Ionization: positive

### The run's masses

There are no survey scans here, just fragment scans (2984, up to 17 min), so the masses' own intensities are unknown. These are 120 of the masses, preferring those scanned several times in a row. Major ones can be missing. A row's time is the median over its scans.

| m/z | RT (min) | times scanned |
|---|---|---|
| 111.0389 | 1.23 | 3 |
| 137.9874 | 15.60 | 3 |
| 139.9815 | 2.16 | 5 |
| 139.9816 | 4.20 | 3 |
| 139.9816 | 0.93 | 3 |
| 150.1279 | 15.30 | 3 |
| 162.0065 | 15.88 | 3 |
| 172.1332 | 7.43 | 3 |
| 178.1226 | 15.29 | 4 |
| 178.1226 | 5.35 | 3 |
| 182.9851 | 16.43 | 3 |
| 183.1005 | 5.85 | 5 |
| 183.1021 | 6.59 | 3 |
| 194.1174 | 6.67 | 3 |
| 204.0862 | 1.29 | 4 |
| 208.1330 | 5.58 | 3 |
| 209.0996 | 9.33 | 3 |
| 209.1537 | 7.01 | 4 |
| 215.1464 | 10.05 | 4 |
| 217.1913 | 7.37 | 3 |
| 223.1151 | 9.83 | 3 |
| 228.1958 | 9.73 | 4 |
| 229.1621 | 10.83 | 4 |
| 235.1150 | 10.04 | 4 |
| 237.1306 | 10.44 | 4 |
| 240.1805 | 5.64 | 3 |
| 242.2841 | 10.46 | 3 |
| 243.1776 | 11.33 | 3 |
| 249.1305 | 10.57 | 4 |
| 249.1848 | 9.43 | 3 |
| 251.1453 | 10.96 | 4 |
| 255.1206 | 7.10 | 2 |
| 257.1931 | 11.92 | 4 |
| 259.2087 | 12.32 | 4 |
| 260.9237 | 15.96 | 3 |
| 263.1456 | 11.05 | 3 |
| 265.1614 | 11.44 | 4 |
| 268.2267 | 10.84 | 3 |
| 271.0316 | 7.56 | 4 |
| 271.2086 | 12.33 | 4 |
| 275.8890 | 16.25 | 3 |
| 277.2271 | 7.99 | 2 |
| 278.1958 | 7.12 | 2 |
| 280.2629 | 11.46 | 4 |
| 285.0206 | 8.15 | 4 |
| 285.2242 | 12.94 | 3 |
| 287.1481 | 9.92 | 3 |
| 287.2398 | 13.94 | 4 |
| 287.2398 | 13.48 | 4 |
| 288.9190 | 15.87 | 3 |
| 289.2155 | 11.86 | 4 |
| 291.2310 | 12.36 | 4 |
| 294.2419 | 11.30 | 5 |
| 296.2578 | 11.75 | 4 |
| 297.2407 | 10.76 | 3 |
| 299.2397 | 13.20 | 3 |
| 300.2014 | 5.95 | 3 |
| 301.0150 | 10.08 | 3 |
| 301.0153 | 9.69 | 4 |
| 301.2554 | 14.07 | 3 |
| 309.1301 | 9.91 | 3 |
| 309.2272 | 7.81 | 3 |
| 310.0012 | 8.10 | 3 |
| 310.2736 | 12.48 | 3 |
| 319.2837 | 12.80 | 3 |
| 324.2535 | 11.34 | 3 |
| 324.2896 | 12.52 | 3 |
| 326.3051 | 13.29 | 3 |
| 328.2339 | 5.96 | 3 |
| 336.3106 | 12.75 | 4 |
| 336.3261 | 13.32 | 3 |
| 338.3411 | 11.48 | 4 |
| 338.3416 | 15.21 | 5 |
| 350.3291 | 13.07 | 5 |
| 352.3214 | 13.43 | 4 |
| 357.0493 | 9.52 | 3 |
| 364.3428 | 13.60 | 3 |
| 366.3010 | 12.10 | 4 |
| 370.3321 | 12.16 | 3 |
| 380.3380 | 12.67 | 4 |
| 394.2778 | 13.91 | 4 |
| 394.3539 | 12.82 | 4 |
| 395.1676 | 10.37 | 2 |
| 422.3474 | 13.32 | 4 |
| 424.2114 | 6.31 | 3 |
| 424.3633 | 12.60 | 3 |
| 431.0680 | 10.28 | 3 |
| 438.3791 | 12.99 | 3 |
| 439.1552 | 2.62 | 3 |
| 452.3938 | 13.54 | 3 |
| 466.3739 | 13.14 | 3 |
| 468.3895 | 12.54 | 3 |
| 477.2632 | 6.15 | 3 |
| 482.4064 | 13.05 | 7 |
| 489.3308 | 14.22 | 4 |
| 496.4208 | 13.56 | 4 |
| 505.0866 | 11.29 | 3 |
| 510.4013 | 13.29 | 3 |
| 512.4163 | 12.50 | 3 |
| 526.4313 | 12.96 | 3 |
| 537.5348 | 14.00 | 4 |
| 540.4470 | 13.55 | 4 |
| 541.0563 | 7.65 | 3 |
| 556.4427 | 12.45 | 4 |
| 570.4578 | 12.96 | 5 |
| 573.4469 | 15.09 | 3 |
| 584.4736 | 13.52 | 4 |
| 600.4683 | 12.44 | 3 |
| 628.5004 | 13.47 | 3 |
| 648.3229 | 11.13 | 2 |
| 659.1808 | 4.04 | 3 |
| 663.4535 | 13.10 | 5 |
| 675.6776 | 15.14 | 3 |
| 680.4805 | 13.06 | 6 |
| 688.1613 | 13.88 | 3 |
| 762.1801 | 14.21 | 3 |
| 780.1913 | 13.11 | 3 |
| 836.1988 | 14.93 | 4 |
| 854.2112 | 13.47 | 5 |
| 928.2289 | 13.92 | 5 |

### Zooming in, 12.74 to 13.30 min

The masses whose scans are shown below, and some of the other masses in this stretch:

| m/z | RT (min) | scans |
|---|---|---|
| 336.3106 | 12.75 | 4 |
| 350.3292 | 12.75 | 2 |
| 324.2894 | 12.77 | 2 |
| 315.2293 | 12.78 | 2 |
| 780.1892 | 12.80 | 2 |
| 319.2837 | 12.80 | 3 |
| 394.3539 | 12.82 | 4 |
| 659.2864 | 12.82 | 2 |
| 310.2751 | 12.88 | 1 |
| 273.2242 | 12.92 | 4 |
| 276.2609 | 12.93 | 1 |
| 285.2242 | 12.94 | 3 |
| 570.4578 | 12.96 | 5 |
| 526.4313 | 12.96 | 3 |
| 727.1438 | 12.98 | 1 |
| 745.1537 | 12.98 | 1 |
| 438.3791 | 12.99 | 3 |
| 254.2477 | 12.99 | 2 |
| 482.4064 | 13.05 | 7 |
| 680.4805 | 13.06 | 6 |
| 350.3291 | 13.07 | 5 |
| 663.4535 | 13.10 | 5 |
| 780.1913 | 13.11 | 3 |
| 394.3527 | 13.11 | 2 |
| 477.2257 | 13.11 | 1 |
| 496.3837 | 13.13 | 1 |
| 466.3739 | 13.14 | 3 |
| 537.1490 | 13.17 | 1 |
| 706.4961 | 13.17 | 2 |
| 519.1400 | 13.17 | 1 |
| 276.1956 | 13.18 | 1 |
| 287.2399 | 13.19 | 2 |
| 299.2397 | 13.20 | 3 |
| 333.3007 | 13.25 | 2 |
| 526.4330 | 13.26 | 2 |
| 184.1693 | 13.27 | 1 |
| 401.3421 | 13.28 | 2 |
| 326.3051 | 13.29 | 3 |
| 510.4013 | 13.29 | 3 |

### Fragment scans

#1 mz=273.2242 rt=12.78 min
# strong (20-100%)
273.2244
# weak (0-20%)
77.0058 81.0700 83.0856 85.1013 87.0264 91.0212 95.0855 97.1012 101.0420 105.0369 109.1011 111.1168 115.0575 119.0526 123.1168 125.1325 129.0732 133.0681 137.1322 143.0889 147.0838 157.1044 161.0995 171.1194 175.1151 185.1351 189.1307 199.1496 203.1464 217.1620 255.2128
C16H33OS+; most likely C16H32OS as [M+H]+. No structure assigned.
Peak formulas, by exact mass:
  273.2244: C16H33OS+ precursor
  255.2128: C16H31S+
  217.1620: C12H25OS+
  203.1464: C11H23OS+
  189.1307: C10H21OS+
  185.1351: C11H21S+
  175.1151: C9H19OS+
  171.1194: C10H19S+
  161.0995: C8H17OS+
  157.1044: C9H17S+
  147.0838: C7H15OS+
  143.0889: C8H15S+
  137.1322: C10H17+
  133.0681: C6H13OS+
  129.0732: C7H13S+
  125.1325: C9H17+
  123.1168: C9H15+
  119.0526: C5H11OS+
  115.0575: C6H11S+
  111.1168: C8H15+
  109.1011: C8H13+
  105.0369: C4H9OS+
  101.0420: C5H9S+
  97.1012: C7H13+
  95.0855: C7H11+
  91.0212: C3H7OS+
  87.0264: C4H7S+
  85.1013: C6H13+
  83.0856: C6H11+
  81.0700: C6H9+
  77.0058: C2H5OS+

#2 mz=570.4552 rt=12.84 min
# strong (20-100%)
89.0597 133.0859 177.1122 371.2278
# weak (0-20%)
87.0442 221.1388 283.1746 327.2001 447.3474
C29H64NO9+; most likely C29H60O9 as [M+NH4]+. No structure assigned. Class: Organooxygen compounds.
Peak formulas, by exact mass:
  371.2278: C16H35O9+
  177.1122: C8H17O4+
  133.0859: C6H13O3+
  89.0597: C4H9O2+
  87.0442: C4H7O2+
Ranked candidates for C29H60O9 [M+NH4]+:
  CCCCCCCCCCCC(C)OCCOCCOCCOCCOCCOCCOCCOCCO (26%)
  CCCCCCCCCCCCCOCCOCCOCCOCCOCCOCCOCCOCCO (14%)
  CCCCCCCCCCC(CC)OCCOCCOCCOCCOCCOCCOCCOCCO (in silico) (4%)
  CCCCCCC(CCCCCC)OCCOCCOCCOCCOCCOCCOCCOCCO (in silico) (3%)
  none of these (53%)

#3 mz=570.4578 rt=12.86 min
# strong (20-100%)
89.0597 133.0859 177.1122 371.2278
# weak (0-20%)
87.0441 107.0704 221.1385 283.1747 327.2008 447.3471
C29H64NO9+; most likely C29H60O9 as [M+NH4]+. No structure assigned. Class: Organooxygen compounds.
Peak formulas, by exact mass:
  371.2278: C16H35O9+
  283.1747: C12H27O7+
  177.1122: C8H17O4+
  133.0859: C6H13O3+
  89.0597: C4H9O2+
  87.0441: C4H7O2+
Ranked candidates for C29H60O9 [M+NH4]+:
  CCCCCCCCCCCC(C)OCCOCCOCCOCCOCCOCCOCCOCCO (26%)
  CCCCCCCCCCCCCOCCOCCOCCOCCOCCOCCOCCOCCO (14%)
  CCCCCCCCCCC(CC)OCCOCCOCCOCCOCCOCCOCCOCCO (in silico) (4%)
  CCCCCCC(CCCCCC)OCCOCCOCCOCCOCCOCCOCCOCCO (in silico) (3%)
  none of these (53%)

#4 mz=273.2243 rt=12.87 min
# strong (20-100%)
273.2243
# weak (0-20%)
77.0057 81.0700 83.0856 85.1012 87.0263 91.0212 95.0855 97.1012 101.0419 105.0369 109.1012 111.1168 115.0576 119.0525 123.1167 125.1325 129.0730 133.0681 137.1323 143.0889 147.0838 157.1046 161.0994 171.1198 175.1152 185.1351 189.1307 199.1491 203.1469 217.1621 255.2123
C16H33OS+; most likely C16H32OS as [M+H]+. No structure assigned.
Peak formulas, by exact mass:
  273.2243: C16H33OS+ precursor
  217.1621: C12H25OS+
  203.1469: C11H23OS+
  189.1307: C10H21OS+
  185.1351: C11H21S+
  175.1152: C9H19OS+
  171.1198: C10H19S+
  161.0994: C8H17OS+
  157.1046: C9H17S+
  147.0838: C7H15OS+
  143.0889: C8H15S+
  137.1323: C10H17+
  133.0681: C6H13OS+
  129.0730: C7H13S+
  125.1325: C9H17+
  123.1167: C9H15+
  119.0525: C5H11OS+
  115.0576: C6H11S+
  111.1168: C8H15+
  109.1012: C8H13+
  105.0369: C4H9OS+
  101.0419: C5H9S+
  97.1012: C7H13+
  95.0855: C7H11+
  91.0212: C3H7OS+
  87.0263: C4H7S+
  85.1012: C6H13+
  83.0856: C6H11+
  81.0700: C6H9+
  77.0057: C2H5OS+

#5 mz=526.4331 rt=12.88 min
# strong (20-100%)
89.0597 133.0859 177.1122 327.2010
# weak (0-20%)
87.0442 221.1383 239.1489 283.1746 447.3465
C27H60NO8+; most likely C27H56O8 as [M+NH4]+. No structure assigned. Class: Organooxygen compounds.
Peak formulas, by exact mass:
  327.2010: C14H31O8+
  239.1489: C10H23O6+
Ranked candidates for C27H56O8 [M+NH4]+:
  CCCCCCCCCCCCCOCCOCCOCCOCCOCCOCCOCCO (19%)
  CCCCCCCCCCCC(C)OCCOCCOCCOCCOCCOCCOCCO (in silico) (10%)
  none of these (71%)

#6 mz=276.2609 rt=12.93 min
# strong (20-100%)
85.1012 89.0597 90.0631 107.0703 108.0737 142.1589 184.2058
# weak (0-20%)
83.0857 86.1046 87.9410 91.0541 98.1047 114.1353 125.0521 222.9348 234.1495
Unassigned.

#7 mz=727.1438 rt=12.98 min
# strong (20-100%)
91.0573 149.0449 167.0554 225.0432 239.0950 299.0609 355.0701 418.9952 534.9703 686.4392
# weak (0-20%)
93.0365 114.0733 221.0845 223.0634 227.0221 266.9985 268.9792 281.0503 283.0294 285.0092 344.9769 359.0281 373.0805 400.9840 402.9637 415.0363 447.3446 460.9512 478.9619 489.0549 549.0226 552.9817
Reads as siloxane background ion.

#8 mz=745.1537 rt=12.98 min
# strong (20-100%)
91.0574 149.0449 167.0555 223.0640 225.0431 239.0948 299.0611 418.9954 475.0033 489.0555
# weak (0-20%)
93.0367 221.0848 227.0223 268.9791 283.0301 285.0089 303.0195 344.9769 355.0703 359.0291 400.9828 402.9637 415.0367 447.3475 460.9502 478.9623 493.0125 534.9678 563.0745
Reads as siloxane background ion.

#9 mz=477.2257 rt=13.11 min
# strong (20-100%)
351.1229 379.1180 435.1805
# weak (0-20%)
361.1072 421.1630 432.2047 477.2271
Mass differences fit C3H6 to 435.1805. Ranked ion formulas (unconfirmed): C29H33O6+, score 0.62; C21H37N2O8S+, score 0.31. Top candidate: [M+H]+ of C29H32O6. Assuming C29H33O6+: assigned ions: 435.1805 C26H27O6+, 379.1180 C22H19O6+, 351.1229 C21H19O5+.

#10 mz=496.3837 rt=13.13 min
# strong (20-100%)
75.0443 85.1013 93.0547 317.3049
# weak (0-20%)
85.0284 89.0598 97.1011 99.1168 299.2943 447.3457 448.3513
Ion formula probably C25H54NO8+. A better scan would help confirm this.
Peak formulas, by exact mass:
  317.3049: C19H41O3+
  93.0547: C3H9O3+
  85.1013: C6H13+
  85.0284: C4H5O2+
  75.0443: C3H7O2+
Ranked candidates for C25H50O8 [M+NH4]+:
  CCCCCCCCCCCCOCCOCCOCCOCCOCCOCCOC=O (in silico) (10%)
  none of these (90%)

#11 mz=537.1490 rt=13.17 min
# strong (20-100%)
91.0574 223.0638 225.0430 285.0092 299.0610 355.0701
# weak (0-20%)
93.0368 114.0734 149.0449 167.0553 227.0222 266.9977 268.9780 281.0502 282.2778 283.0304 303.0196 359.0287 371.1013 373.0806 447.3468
Reads as siloxane background ion.

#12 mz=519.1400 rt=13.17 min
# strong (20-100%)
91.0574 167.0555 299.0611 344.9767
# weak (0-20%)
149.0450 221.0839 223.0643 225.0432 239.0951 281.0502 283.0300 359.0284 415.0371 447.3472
Reads as siloxane background ion.

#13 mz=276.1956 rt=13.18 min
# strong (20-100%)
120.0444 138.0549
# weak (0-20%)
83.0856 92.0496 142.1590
Tentatively Menthyl anthranilate, CC1CCC(C(C)C)C(OC(=O)c2ccccc2N)C1 or a related isomer (C17H25NO2, [M+H]+). Class: Prenol lipids.
Peak formulas, by exact mass:
  138.0549: C7H8NO2+
  120.0444: C7H6NO+
  83.0856: C6H11+
Ranked candidates for C17H25NO2 [M+H]+:
  Menthyl anthranilate, CC1CCC(C(C)C)C(OC(=O)c2ccccc2N)C1 (40%)
  Citronellyl anthranilate, CC(C)=CCCC(C)CCOC(=O)c1ccccc1N (15%)
  none of these (45%)

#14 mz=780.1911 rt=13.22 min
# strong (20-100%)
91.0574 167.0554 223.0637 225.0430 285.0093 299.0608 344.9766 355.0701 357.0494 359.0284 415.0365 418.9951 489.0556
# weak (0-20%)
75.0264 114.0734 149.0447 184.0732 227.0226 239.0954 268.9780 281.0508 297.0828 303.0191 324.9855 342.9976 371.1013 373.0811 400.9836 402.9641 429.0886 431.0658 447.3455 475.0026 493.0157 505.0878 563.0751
Reads as siloxane background ion.

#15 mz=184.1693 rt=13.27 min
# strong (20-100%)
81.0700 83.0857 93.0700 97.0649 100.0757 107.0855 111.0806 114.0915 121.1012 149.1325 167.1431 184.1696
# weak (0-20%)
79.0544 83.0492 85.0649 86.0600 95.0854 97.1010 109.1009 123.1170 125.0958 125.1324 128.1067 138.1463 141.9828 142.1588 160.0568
The ion is C11H22NO+.
Peak formulas, by exact mass:
  184.1696: C11H22NO+ precursor
  167.1431: C11H19O+
  149.1325: C11H17+
  142.1588: C9H20N+
  128.1067: C7H14NO+
  125.1324: C9H17+
  125.0958: C8H13O+
  123.1170: C9H15+
  121.1012: C9H13+
  114.0915: C6H12NO+
  111.0806: C7H11O+
  109.1009: C8H13+
  107.0855: C8H11+
  100.0757: C5H10NO+
  97.1010: C7H13+
  97.0649: C6H9O+
  95.0854: C7H11+
  93.0700: C7H9+
  86.0600: C4H8NO+
  83.0857: C6H11+
  81.0700: C6H9+

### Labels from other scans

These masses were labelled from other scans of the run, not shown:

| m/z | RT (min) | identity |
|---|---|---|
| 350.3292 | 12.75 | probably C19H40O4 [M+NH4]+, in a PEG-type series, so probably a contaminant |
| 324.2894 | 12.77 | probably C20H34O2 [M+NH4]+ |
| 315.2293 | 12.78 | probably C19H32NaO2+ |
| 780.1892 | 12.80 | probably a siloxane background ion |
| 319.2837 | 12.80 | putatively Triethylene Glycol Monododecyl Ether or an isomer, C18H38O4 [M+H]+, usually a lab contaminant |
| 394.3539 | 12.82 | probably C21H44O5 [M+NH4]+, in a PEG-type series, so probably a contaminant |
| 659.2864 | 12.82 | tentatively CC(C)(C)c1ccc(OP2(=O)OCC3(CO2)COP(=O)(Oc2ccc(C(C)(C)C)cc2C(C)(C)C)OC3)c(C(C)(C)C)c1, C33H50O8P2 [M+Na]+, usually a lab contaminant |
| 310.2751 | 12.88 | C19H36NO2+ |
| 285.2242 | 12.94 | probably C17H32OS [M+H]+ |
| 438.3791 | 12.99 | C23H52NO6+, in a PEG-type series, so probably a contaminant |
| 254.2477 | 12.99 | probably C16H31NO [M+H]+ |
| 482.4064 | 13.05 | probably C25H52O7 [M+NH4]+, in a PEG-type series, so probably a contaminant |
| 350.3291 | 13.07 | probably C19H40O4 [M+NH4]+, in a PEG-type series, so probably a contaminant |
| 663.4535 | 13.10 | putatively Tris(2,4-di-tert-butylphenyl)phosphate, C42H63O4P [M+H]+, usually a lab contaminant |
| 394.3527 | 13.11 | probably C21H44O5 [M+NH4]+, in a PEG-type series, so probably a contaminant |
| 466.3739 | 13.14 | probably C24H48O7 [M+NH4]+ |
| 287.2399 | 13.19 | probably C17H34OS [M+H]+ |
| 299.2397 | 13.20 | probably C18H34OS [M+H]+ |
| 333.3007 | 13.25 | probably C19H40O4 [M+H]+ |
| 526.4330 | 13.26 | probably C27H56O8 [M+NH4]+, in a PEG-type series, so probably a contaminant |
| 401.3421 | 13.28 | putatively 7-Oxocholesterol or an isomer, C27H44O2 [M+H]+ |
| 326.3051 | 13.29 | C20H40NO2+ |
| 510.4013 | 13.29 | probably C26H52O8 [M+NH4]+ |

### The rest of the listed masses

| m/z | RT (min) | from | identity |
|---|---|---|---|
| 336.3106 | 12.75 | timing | probably [M+NH4]+ of the molecule that gives 319.2837 (putatively Triethylene Glycol Monododecyl Ether or an isomer), usually a lab contaminant |
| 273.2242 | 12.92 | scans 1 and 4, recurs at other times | probably C16H32OS [M+H]+ (perhaps background, or a peak's tail) |
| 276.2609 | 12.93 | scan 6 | unlabelled |
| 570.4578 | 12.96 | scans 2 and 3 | probably C29H60O9 [M+NH4]+, in a PEG-type series, so probably a contaminant |
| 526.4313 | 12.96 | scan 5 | probably C27H56O8 [M+NH4]+, in a PEG-type series, so probably a contaminant |
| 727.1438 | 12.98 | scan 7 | probably a siloxane background ion |
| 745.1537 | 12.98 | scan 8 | probably a siloxane background ion |
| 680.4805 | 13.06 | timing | probably [M+NH4]+ of the molecule that gives 663.4535 (putatively Tris(2,4-di-tert-butylphenyl)phosphate), usually a lab contaminant |
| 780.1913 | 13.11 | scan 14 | probably a siloxane background ion |
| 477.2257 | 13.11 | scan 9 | unlabelled |
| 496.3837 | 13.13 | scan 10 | tentatively C25H54NO8+ |
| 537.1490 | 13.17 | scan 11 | probably a siloxane background ion |
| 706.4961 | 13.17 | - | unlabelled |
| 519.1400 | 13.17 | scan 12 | probably a siloxane background ion |
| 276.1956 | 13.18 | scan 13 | tentatively Menthyl anthranilate or an isomer, C17H25NO2 [M+H]+ |
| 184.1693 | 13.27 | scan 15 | C11H22NO+ |

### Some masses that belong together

- At 12.80 min, 2 masses probably come from one molecule, putatively Triethylene Glycol Monododecyl Ether or an isomer (C18H38O4), usually a lab contaminant: 319.2837 [M+H]+ and 336.3106 [M+NH4]+.
- At 13.10 min, 2 masses probably come from one molecule, putatively Tris(2,4-di-tert-butylphenyl)phosphate (C42H63O4P), usually a lab contaminant: 663.4535 [M+H]+ and 680.4805 [M+NH4]+.